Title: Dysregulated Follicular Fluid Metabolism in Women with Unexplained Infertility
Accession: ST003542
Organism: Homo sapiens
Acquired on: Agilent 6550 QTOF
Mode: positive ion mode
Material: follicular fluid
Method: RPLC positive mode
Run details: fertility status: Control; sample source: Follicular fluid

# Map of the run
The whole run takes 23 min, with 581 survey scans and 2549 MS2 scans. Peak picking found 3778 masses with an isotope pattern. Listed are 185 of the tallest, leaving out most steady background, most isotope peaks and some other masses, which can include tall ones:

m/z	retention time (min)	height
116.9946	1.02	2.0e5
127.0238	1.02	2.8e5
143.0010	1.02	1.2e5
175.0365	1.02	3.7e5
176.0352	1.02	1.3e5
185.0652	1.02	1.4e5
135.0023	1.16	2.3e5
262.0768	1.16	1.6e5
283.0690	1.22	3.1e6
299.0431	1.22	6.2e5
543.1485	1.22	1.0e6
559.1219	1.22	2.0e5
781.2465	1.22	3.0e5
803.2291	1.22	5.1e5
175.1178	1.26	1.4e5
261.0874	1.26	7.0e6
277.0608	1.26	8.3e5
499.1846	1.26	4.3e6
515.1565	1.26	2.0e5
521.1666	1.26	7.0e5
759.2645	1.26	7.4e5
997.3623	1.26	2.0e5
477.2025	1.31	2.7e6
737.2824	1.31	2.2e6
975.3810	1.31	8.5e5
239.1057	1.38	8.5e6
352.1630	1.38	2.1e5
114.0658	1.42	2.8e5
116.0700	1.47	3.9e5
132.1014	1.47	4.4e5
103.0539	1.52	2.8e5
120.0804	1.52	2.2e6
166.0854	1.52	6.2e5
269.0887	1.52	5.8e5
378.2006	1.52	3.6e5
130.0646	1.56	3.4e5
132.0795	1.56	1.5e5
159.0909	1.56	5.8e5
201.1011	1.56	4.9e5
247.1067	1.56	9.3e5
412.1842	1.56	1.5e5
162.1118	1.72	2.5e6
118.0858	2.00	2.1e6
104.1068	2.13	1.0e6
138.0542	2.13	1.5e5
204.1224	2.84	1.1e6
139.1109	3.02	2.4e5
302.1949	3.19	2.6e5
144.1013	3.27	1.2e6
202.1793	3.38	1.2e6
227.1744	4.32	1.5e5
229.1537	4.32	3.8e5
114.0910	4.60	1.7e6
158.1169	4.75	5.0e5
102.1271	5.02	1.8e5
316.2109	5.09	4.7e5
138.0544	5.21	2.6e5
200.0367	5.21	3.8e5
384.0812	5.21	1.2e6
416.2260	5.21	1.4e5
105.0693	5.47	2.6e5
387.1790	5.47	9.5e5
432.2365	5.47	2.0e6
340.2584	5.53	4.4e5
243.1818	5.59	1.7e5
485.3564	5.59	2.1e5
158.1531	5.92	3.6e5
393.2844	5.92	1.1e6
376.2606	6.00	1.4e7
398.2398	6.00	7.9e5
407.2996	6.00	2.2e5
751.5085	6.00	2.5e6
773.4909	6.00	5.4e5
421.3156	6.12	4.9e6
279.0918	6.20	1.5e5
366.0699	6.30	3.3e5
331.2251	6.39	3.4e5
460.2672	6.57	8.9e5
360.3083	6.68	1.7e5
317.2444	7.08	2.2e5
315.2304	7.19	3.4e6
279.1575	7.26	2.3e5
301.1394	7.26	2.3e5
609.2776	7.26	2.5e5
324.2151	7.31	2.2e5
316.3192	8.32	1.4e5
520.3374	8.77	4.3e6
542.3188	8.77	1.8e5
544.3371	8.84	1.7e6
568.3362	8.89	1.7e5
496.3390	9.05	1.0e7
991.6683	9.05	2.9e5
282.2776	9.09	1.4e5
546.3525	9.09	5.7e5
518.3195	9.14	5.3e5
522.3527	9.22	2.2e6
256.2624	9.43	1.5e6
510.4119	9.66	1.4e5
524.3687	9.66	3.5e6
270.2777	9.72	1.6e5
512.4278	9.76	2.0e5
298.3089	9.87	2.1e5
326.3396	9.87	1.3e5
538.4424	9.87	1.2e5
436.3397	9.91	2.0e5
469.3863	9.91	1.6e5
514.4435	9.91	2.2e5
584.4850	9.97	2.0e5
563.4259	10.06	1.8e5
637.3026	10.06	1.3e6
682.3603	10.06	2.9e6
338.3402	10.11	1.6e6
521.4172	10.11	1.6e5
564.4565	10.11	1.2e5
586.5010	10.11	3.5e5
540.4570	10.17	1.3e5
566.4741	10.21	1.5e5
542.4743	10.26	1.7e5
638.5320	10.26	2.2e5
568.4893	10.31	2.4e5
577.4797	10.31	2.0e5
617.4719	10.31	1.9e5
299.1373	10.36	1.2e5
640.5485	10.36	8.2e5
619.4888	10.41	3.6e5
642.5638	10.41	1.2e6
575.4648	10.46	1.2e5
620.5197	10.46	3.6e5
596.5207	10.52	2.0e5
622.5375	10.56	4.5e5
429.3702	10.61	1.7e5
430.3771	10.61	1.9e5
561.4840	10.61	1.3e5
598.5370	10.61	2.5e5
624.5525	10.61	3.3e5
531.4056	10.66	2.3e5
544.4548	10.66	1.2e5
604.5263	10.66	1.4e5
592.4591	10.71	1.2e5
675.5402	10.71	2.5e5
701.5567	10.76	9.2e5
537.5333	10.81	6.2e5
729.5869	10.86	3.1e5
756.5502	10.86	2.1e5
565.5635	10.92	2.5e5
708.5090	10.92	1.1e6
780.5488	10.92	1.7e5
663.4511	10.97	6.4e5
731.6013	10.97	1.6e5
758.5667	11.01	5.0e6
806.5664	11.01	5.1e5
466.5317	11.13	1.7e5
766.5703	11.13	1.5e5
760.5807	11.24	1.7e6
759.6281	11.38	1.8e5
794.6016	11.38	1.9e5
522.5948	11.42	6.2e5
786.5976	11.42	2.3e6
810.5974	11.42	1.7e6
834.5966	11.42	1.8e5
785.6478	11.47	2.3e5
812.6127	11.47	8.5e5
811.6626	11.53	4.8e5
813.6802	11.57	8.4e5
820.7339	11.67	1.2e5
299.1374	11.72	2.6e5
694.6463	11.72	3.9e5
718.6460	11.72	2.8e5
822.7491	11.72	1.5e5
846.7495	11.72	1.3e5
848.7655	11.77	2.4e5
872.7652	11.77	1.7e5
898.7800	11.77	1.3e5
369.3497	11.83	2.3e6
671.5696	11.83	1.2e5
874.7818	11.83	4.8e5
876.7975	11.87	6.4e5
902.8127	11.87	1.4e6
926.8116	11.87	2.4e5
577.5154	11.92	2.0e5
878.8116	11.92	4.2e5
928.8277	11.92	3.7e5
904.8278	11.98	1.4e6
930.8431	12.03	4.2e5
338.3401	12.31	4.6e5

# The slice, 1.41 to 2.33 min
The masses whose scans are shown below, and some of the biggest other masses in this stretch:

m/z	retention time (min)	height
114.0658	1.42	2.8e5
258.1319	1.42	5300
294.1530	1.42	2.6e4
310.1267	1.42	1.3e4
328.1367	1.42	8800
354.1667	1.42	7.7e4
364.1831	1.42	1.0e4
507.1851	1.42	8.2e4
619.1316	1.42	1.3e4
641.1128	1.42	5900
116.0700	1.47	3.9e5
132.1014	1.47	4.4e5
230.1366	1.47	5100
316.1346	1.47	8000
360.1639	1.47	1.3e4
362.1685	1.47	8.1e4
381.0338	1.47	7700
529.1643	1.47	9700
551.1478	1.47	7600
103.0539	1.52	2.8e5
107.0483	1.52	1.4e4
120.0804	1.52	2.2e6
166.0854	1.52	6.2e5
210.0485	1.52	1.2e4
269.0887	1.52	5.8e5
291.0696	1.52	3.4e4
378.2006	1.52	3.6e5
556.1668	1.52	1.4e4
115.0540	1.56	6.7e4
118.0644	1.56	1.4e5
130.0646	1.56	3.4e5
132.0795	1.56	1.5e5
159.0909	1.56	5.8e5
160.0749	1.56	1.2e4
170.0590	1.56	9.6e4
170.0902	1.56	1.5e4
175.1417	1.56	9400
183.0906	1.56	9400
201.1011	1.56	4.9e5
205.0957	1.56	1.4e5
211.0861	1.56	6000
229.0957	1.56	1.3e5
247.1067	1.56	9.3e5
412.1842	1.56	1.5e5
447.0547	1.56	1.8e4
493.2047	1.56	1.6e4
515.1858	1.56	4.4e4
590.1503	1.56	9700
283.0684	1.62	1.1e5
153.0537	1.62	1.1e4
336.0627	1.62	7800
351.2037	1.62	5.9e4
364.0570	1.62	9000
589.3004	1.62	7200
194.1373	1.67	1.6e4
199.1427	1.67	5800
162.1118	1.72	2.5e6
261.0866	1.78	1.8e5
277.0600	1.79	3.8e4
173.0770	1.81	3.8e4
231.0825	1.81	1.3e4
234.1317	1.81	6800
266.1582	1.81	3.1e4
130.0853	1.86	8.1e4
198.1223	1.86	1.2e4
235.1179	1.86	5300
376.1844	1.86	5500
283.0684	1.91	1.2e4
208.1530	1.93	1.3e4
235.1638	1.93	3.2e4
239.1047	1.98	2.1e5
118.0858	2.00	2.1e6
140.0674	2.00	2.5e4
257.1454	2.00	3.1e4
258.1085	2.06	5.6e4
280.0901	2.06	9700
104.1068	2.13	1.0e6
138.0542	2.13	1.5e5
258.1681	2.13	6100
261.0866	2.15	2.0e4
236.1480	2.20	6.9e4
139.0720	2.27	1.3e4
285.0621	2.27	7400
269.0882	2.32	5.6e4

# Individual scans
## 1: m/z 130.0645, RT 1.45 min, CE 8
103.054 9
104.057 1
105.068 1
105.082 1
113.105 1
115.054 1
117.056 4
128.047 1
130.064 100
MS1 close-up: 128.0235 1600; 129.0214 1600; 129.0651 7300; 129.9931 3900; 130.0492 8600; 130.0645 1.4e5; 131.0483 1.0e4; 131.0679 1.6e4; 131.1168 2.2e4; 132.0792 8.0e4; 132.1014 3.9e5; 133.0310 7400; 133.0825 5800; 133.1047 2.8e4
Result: Ion formula C9H8N+; adduct and structure open. Possibly formed in the source. (p = 0.98).
Peak formulas, by exact mass: 130.064 = precursor; 117.056 = C8H7N+•; 103.054 = C8H7+

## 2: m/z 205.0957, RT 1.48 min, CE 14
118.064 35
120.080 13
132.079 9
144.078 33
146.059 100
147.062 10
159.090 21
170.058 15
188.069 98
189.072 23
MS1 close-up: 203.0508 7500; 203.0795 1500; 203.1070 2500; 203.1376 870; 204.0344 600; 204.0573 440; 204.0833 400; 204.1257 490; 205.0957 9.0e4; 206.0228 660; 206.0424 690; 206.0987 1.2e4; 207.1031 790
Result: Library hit: Tryptophan; C11H12N2O2; [M+H]+; NC(Cc1c[nH]c2ccccc12)C(=O)O. Alternative with the same formula: O=C(O)CNCc1c[nH]c2ccccc12.
Peak formulas, by exact mass: 188.069 = C11H10NO2+; 170.058 = C11H8NO+; 159.090 = C10H11N2+; 146.059 = C9H8NO+; 132.079 = C9H10N+; 118.064 = C8H8N+

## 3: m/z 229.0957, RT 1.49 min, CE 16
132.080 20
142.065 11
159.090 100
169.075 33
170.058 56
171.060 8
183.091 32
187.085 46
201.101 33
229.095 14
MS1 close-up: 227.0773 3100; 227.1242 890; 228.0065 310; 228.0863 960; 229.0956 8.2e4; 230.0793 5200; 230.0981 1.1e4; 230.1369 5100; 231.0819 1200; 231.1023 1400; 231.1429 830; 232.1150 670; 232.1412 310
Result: Ion formula C13H13N2O2+; adduct and structure open. (p = 1.00). Class: Carboxylic acids and derivatives.
Peak formulas, by exact mass: 229.095 = precursor; 201.101 = C12H13N2O+; 187.085 = C11H11N2O+; 183.091 = C12H11N2+; 170.058 = C11H8NO+; 169.075 = C11H9N2+; 159.090 = C10H11N2+; 142.065 = C10H8N+; 132.080 = C9H10N+

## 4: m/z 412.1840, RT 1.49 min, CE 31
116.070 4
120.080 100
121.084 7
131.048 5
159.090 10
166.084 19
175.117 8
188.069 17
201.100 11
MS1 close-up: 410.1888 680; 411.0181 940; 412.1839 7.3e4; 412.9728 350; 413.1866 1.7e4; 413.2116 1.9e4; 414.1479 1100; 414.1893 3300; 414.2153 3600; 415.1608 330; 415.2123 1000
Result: Tentative composition C22H26N3O5+. (p = 0.51).
Peak formulas, by exact mass: 201.100 = C12H13N2O+; 188.069 = C11H10NO2+; 166.084 = C9H12NO2+; 159.090 = C10H11N2+; 131.048 = C9H7O+; 120.080 = C8H10N+; 116.070 = C5H10NO2+

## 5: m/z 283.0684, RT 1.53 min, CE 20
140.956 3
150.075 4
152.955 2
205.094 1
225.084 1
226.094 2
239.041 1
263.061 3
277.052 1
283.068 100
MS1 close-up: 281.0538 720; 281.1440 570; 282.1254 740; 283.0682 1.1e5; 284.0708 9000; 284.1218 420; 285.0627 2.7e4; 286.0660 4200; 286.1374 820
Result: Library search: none. Formula: undetermined. Neutral losses: HF to 263.061. Low-mass fragments fit 150.075 C5H12NO4+.

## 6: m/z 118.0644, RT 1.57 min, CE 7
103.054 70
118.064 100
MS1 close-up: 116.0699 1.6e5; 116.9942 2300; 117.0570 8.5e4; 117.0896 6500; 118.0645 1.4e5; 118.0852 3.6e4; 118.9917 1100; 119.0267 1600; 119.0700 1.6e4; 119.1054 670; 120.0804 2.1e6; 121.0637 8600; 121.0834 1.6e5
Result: Ion formula C8H8N+; adduct and structure open.

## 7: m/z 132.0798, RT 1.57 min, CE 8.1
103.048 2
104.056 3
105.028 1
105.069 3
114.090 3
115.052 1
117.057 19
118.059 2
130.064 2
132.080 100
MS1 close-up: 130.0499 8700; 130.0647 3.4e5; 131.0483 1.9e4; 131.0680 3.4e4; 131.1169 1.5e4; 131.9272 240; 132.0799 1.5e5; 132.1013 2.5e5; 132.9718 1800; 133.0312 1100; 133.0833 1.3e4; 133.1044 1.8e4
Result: Appears at about the same time as scan 3, whose fragments include this mass, so it may be a piece formed before the scan. Without that clue: Ion formula C9H10N+; adduct and structure open. Possibly formed in the source. (p = 0.96).
Peak formulas, by exact mass: 132.080 = precursor; 117.057 = C8H7N+•; 105.069 = C8H9+

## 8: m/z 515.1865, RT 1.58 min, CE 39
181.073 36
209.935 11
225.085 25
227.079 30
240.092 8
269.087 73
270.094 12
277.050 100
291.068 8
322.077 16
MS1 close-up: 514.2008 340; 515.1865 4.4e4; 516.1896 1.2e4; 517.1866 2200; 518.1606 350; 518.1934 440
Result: Ion formula C26H28N4NaO6+; adduct and structure open. This ion alone may not settle the call. (p = 0.96).
Peak formulas, by exact mass: 322.077 = C15H13N3NaO4+; 291.068 = C10H12N4NaO5+; 270.094 = C10H14N4O5+•; 225.085 = C10H13N2O4+; 181.073 = C10H10N2Na+

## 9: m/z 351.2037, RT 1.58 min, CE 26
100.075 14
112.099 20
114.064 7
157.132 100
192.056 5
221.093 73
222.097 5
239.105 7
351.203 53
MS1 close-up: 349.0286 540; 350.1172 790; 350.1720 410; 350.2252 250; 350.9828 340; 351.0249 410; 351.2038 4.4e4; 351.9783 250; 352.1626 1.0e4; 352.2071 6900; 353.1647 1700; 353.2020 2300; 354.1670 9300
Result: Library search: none. Formula candidates: C14H31N4O4S+, score 0.43. Low-mass fragments fit 157.132 C8H17N2O+, 100.075 C5H10NO+.

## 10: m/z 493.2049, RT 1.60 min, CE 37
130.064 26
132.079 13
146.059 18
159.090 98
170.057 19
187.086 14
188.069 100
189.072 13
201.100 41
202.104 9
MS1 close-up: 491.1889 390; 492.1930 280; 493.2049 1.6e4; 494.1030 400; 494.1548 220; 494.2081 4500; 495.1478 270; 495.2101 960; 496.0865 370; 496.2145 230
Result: Ion formula C26H29N4O6+; adduct and structure open. (p = 0.98). Class: Carboxylic acids and derivatives.
Peak formulas, by exact mass: 201.100 = C12H13N2O+; 188.069 = C11H10NO2+; 187.086 = C11H11N2O+; 159.090 = C10H11N2+; 146.059 = C9H8NO+; 132.079 = C9H10N+; 130.064 = C9H8N+

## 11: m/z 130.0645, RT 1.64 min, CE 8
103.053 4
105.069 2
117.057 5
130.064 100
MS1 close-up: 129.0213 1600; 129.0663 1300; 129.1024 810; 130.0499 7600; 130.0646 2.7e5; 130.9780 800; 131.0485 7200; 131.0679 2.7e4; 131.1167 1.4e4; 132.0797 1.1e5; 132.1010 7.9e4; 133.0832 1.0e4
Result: Ion C9H8N+, likely [M+H]+ of C9H7N; structure open. This scan alone may not settle the call. (p = 0.89).
Peak formulas, by exact mass: 130.064 = precursor; 117.057 = C8H7N+•; 103.053 = C8H7+
Ranked candidates for C9H7N [M+H]+: Isoquinoline, c1ccc2cnccc2c1, p=0.11; not listed, p=0.89

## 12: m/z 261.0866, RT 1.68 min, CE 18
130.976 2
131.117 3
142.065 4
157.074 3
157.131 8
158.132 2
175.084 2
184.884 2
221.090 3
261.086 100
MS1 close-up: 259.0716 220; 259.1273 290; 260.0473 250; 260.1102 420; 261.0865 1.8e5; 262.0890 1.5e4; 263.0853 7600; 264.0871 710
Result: Likely 4-(2-Hydroxyethyl)-1-piperazineethanesulfonic acid, O=S(=O)(O)CCN1CCN(CCO)CC1 (C8H18N2O4S, [M+Na]+). This ion alone may not settle the call. (p = 0.75).
Peak formulas, by exact mass: 261.086 = precursor; 157.131 = C8H17N2O+; 142.065 = C5H13NNaS+; 131.117 = C6H15N2O+; 130.976 = C2H4NaO3S+

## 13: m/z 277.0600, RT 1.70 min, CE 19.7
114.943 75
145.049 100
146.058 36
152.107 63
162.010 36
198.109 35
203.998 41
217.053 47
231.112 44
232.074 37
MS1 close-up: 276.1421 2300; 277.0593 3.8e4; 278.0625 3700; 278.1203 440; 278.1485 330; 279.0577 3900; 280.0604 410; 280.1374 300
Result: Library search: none. Formula: undetermined. Low-mass fragments fit 145.049 C7H5N4+.

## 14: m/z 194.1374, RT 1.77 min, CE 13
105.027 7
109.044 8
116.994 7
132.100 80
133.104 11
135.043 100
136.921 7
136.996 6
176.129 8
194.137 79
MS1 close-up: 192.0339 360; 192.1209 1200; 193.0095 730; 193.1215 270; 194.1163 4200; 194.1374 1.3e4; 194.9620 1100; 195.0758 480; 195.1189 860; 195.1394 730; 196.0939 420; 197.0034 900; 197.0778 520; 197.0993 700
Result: Tentative composition C8H20NO4+. Some main peaks are unassigned, so the spectrum may be mixed.

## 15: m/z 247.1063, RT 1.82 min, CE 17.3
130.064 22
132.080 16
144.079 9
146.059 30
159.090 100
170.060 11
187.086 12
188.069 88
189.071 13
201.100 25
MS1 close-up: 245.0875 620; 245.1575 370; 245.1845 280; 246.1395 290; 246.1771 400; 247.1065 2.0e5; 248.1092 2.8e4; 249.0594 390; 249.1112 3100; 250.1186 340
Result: Putatively N-Acetyltryptophan (C13H14N2O3, [M+H]+): CC(=O)NC(Cc1c[nH]c2ccccc12)C(=O)O.
Peak formulas, by exact mass: 201.100 = C12H13N2O+; 188.069 = C11H10NO2+; 187.086 = C11H11N2O+; 159.090 = C10H11N2+ tryptophan immonium; 146.059 = C9H8NO+; 144.079 = C10H10N+; 132.080 = C9H10N+; 130.064 = C9H8N+ indolylmethyl (quinolinium)

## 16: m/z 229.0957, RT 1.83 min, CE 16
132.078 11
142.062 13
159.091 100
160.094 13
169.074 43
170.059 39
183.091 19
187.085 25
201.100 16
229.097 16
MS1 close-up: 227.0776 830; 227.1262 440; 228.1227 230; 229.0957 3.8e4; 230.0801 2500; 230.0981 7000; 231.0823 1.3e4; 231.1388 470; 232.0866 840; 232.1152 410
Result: Comes out with scan 15, and the two masses fit one molecule, C13H14N2O3, as [M+H]+ there and [M+H-H2O]+ here. So this ion is probably C13H13N2O2+.
Peak formulas, by exact mass: 229.097 = precursor; 201.100 = C12H13N2O+; 187.085 = C11H11N2O+; 170.059 = C11H8NO+; 169.074 = C11H9N2+; 159.091 = C10H11N2+

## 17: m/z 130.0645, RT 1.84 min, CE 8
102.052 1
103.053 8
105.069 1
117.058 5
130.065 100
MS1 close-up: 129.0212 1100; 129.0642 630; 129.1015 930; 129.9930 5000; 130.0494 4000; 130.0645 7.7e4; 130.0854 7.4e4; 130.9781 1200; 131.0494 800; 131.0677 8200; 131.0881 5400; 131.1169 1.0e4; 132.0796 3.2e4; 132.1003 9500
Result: Elutes with scan 15, which has this ion among its fragments, so it may be a piece broken off in the ion source. From this scan alone: Tentative composition C9H8N+. This scan alone may not settle the call. (p = 0.86) The spectrum may be mixed.
Peak formulas, by exact mass: 130.065 = precursor; 103.053 = C8H7+

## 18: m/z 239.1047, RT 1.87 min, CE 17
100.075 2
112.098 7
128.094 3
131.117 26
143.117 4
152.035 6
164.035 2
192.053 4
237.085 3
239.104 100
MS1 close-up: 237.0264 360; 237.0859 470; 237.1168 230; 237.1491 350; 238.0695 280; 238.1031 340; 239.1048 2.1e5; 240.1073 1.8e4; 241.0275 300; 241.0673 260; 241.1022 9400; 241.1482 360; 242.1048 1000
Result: [M+H]+ of C8H18N2O4S; best candidate, uncertain: 4-(2-Hydroxyethyl)-1-piperazineethanesulfonic acid, O=S(=O)(O)CCN1CCN(CCO)CC1. (p = 0.62).
Peak formulas, by exact mass: 239.104 = precursor; 143.117 = C7H15N2O+; 131.117 = C6H15N2O+; 100.075 = C5H10NO+
Ranked candidates for C8H18N2O4S [M+H]+: 4-(2-Hydroxyethyl)-1-piperazineethanesulfonic acid, O=S(=O)(O)CCN1CCN(CCO)CC1, p=0.62; not listed, p=0.38

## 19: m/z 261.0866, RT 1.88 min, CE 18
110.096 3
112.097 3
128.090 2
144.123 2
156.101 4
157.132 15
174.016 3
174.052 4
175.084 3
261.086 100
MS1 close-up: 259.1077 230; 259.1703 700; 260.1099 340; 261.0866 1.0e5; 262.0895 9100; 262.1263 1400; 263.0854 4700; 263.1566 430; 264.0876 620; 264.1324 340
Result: [M+Na]+ of C8H18N2O4S; best candidate, uncertain: 4-(2-Hydroxyethyl)-1-piperazineethanesulfonic acid, O=S(=O)(O)CCN1CCN(CCO)CC1. This ion alone may not settle the call. (p = 0.63).
Peak formulas, by exact mass: 261.086 = precursor; 157.132 = C8H17N2O+; 156.101 = C8H14NO2+; 110.096 = C7H12N+

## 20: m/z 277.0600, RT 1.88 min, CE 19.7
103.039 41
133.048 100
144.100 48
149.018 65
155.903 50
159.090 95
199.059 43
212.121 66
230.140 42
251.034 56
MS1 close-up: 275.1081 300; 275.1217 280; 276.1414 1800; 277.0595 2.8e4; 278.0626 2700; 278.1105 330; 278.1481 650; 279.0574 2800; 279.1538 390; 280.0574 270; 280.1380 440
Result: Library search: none. Formula: undetermined.

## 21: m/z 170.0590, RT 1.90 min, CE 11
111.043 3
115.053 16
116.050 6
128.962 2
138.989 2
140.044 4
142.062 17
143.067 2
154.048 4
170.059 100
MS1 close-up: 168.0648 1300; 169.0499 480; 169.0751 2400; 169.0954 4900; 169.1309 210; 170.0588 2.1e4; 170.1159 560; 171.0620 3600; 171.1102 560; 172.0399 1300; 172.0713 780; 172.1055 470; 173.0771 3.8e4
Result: Tentative composition C11H8NO+.

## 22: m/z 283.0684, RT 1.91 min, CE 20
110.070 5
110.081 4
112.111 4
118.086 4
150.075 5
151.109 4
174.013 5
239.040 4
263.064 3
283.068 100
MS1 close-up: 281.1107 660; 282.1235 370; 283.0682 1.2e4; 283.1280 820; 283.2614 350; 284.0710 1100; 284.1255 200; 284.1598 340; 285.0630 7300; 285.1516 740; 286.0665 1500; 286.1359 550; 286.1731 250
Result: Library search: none. Formula: undetermined. Low-mass fragments fit 118.086 C5H12NO2+.

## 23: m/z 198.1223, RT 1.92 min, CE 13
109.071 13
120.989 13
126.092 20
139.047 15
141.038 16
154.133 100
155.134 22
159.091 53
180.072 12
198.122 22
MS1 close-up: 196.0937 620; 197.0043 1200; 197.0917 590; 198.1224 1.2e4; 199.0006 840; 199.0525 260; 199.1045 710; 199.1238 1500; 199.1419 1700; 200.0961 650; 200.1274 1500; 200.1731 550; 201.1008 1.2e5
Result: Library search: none. Formula: undetermined. Neutral losses: CO2 to 154.133. Low-mass fragments fit 154.133 C8H16N3+.

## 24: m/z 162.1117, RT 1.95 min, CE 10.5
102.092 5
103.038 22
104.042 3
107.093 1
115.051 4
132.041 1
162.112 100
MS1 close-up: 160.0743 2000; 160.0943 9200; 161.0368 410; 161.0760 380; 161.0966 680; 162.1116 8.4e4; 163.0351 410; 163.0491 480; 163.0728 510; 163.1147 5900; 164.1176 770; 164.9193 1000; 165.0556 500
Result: Ion formula C7H16NO3+; adduct and structure open. This scan alone may not settle the call. (p = 0.98).
Peak formulas, by exact mass: 162.112 = precursor; 103.038 = C4H7O3+
Ranked candidates for C7H16NO3 [M]+: Carnitine, C[N+](C)(C)CC(O)CC(=O)O, p=0.18; CC(=O)OC(O)C[N+](C)(C)C (in silico), p=0.13; (2-hydroxy-3-methoxy-3-oxopropyl)-trimethylazanium, COC(=O)C(O)C[N+](C)(C)C, p=0.09; not listed, p=0.60

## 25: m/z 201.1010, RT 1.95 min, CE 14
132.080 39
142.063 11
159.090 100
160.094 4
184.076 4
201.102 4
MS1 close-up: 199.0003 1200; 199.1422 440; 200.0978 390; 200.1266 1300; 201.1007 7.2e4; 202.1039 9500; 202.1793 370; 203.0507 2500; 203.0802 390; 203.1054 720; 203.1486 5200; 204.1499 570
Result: Tentative composition C12H13N2O+. The call may need more than this one scan. (p = 0.81).
Peak formulas, by exact mass: 201.102 = precursor; 159.090 = C10H11N2+; 142.063 = C10H8N+; 132.080 = C9H10N+

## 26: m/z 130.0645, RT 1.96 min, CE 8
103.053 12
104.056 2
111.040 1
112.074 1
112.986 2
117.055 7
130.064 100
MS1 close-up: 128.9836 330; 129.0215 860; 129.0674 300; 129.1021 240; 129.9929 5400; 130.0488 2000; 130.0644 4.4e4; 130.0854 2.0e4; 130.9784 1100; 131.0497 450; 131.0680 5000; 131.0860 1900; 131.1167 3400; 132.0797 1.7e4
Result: Comes out with scan 15, whose fragments include this mass, so it may be a piece formed before the scan. Without that clue: Tentative composition C9H8N+. Possibly formed in the source. (p = 0.88).
Peak formulas, by exact mass: 130.064 = precursor; 103.053 = C8H7+

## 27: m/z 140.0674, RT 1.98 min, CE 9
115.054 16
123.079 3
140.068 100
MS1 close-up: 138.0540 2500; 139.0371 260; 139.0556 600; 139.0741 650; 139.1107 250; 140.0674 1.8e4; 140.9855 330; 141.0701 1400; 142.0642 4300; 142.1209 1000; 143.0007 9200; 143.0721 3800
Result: Tentative composition C5H11NNaO2+. This ion alone may not settle the call.

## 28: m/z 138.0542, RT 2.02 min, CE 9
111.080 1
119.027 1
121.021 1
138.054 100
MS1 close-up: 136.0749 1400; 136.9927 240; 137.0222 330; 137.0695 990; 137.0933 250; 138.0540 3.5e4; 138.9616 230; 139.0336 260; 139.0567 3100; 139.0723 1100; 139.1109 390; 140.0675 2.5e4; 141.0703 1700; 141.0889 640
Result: Tentative composition C7H8NO2+.

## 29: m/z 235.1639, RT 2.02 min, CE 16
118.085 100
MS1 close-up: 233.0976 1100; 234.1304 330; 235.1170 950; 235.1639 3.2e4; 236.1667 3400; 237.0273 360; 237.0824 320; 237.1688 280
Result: Ion formula C10H23N2O4+; adduct and structure open. (p = 0.98).
Peak formulas, by exact mass: 118.085 = C5H12NO2+

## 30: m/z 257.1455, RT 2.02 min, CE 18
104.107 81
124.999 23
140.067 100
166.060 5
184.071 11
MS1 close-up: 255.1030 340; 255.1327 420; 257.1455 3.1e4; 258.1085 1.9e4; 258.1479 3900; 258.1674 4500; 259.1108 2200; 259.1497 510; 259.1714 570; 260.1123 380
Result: Comes out with scan 27, and together they fit one molecule, C5H11NO2, as [M+Na]+ there and [2M+Na]+ here. The ion is then C10H22N2NaO4+.
Peak formulas, by exact mass: 140.067 = C5H11NNaO2+; 104.107 = C5H14NO+

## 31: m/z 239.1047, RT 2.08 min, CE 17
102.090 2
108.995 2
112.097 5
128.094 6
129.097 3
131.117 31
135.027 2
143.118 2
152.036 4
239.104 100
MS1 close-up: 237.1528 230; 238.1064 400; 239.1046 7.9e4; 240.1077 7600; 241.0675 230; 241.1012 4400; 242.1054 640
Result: Likely 4-(2-Hydroxyethyl)-1-piperazineethanesulfonic acid, O=S(=O)(O)CCN1CCN(CCO)CC1 (C8H18N2O4S, [M+H]+). This scan alone may not settle the call. (p = 0.79).
Peak formulas, by exact mass: 239.104 = precursor; 152.036 = C4H10NO3S+; 143.118 = C7H15N2O+; 131.117 = C6H15N2O+; 108.995 = C2H5O3S+; 102.090 = C5H12NO+
Ranked candidates for C8H18N2O4S [M+H]+: 4-(2-Hydroxyethyl)-1-piperazineethanesulfonic acid, O=S(=O)(O)CCN1CCN(CCO)CC1, p=0.79; not listed, p=0.21

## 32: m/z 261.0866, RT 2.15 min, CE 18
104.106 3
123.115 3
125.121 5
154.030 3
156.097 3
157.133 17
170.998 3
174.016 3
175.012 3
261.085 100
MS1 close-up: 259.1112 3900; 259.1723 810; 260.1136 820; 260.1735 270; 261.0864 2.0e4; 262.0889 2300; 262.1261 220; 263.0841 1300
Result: Ion formula C8H18N2NaO4S+; adduct and structure open. This ion alone may not settle the call.

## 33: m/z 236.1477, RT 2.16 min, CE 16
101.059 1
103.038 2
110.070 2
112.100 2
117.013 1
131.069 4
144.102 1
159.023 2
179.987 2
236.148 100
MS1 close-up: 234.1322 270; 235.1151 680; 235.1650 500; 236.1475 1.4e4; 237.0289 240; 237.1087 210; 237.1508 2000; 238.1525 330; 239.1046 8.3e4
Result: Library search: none. Formula: undetermined. Low-mass fragments fit 131.069 C6H11O3+, 110.070 C5H8N3+, 103.038 C4H7O3+, 101.059 C5H9O2+.

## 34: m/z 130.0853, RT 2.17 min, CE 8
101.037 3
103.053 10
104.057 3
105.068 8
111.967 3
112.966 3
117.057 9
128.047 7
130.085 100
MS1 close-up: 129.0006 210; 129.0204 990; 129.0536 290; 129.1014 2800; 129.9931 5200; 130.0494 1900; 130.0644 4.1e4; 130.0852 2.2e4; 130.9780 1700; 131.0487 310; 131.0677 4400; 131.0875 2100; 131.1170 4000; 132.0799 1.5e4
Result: Ion formula C6H12NO2+; adduct and structure open. This scan alone may not settle the call. The spectrum may be mixed.

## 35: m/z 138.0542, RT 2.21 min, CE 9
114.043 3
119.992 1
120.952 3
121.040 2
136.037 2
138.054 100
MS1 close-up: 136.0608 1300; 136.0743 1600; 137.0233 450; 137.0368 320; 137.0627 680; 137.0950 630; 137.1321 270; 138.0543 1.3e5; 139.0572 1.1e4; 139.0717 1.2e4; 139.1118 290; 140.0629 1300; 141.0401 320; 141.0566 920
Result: Tentative composition C7H8NO2+.

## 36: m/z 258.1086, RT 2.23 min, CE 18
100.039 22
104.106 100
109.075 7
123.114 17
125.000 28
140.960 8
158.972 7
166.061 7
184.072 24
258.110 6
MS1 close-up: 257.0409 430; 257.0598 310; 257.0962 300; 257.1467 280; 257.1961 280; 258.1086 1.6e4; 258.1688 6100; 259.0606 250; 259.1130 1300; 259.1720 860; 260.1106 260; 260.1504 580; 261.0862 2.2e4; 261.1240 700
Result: Ion formula C8H21NO6P+; adduct and structure open. This scan alone may not settle the call. (p = 0.98).
Peak formulas, by exact mass: 258.110 = precursor; 184.072 = C5H15NO4P+; 166.061 = C5H13NO3P+; 125.000 = C2H6O4P+; 104.106 = C5H14NO+; 100.039 = C4H6NO2+

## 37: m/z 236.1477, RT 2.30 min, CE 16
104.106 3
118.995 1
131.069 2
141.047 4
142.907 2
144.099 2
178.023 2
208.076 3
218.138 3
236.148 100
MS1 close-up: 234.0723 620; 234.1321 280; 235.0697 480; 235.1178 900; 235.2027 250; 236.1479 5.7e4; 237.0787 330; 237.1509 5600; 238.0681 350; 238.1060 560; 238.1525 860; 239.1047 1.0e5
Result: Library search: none. Formula: undetermined. Neutral losses: H2O to 218.138, C5H8O4 to 104.106. Low-mass fragments fit 131.069 C6H11O3+, 104.106 C5H14NO+.

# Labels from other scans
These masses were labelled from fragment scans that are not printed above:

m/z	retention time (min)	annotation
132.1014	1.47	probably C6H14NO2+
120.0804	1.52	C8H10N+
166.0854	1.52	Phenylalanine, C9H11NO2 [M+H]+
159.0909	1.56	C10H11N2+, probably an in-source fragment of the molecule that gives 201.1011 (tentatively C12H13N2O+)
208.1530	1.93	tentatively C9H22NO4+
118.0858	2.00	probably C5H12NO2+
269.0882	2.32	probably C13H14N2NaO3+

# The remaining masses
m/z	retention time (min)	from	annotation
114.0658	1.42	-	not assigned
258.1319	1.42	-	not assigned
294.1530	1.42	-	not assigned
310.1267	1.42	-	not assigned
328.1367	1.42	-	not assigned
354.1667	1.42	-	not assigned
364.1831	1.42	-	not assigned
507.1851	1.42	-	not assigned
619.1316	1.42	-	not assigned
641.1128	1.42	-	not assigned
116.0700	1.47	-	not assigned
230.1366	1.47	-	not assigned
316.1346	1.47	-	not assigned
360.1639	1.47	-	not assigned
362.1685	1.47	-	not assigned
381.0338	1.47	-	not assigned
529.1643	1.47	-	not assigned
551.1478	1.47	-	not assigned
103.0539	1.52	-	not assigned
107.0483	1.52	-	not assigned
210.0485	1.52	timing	probably [M+2Na-H]+ of the molecule that gives 166.0854 (Phenylalanine)
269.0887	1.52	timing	probably [M+Na]+ of the molecule that gives 247.1067 (putatively N-Acetyltryptophan)
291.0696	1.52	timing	probably [M+2Na-H]+ of the molecule that gives 247.1067 (putatively N-Acetyltryptophan)
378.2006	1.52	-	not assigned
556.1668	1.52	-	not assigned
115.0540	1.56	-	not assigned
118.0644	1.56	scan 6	probably C8H8N+
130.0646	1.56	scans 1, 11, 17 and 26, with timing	C9H8N+, probably an in-source fragment of the molecule that gives 247.1067 (putatively N-Acetyltryptophan)
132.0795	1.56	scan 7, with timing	C9H10N+, probably an in-source fragment of the molecule that gives 247.1067 (putatively N-Acetyltryptophan)
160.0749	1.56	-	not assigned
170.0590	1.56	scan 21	tentatively C11H8NO+
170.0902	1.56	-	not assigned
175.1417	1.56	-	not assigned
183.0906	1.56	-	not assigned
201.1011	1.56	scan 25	tentatively C12H13N2O+
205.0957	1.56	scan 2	putatively Tryptophan or an isomer, C11H12N2O2 [M+H]+
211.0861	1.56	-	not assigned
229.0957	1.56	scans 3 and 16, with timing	probably [M+H-H2O]+ of the molecule that gives 247.1067 (putatively N-Acetyltryptophan)
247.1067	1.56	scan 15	putatively N-Acetyltryptophan, C13H14N2O3 [M+H]+
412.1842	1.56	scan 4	tentatively C22H26N3O5+
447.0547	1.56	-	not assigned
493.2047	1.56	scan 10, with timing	probably [2M+H]+ of the molecule that gives 247.1067 (putatively N-Acetyltryptophan)
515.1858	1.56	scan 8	probably C26H28N4NaO6+
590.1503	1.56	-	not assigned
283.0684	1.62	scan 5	not assigned
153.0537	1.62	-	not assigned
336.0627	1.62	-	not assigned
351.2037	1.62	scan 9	not assigned
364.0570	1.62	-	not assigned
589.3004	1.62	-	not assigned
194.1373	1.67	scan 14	tentatively C8H20NO4+ (the spectrum may be mixed)
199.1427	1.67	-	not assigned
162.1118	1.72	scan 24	probably C7H16NO3+
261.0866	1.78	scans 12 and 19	likely 4-(2-Hydroxyethyl)-1-piperazineethanesulfonic acid, C8H18N2O4S [M+Na]+, usually a lab contaminant
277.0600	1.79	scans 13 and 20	not assigned
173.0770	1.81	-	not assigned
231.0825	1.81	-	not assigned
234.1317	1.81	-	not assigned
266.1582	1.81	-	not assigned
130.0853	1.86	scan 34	probably C6H12NO2+ (the spectrum may be mixed)
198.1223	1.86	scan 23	not assigned
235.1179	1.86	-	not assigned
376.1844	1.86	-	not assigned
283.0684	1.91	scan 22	not assigned
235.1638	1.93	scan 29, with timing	probably [2M+H]+ of the molecule that gives 118.0858 (C5H11NO2)
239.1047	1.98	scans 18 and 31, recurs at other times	likely 4-(2-Hydroxyethyl)-1-piperazineethanesulfonic acid, C8H18N2O4S [M+H]+, usually a lab contaminant (perhaps background, or a peak's tail)
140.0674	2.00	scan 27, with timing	C5H11NNaO2+, probably an in-source fragment of the molecule that gives 257.1454 (C10H22N2NaO4+)
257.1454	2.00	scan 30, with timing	probably [2M+Na]+ of the molecule that gives 118.0858 (C5H11NO2)
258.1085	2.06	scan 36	probably C8H21NO6P+
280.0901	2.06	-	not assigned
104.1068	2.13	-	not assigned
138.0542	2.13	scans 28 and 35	tentatively C7H8NO2+
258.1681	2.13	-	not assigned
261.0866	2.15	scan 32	probably C8H18N2NaO4S+
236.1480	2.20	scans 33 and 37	not assigned
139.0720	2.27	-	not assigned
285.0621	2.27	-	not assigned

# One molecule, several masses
- At 1.52 min, 2 masses probably come from one molecule, Phenylalanine (C9H11NO2): 166.0854 [M+H]+ and 210.0485 [M+2Na-H]+.
- At 1.56 min, 7 masses probably come from one molecule, putatively N-Acetyltryptophan (C13H14N2O3): 247.1067 [M+H]+, 269.0887 [M+Na]+, 229.0957 [M+H-H2O]+, 291.0696 [M+2Na-H]+, 493.2047 [2M+H]+, 130.0646 fragment and 132.0795 fragment.
- At 2.00 min, 3 masses probably come from one molecule, C5H11NO2: 118.0858 [M+H]+, 235.1638 [2M+H]+ and 257.1454 [2M+Na]+.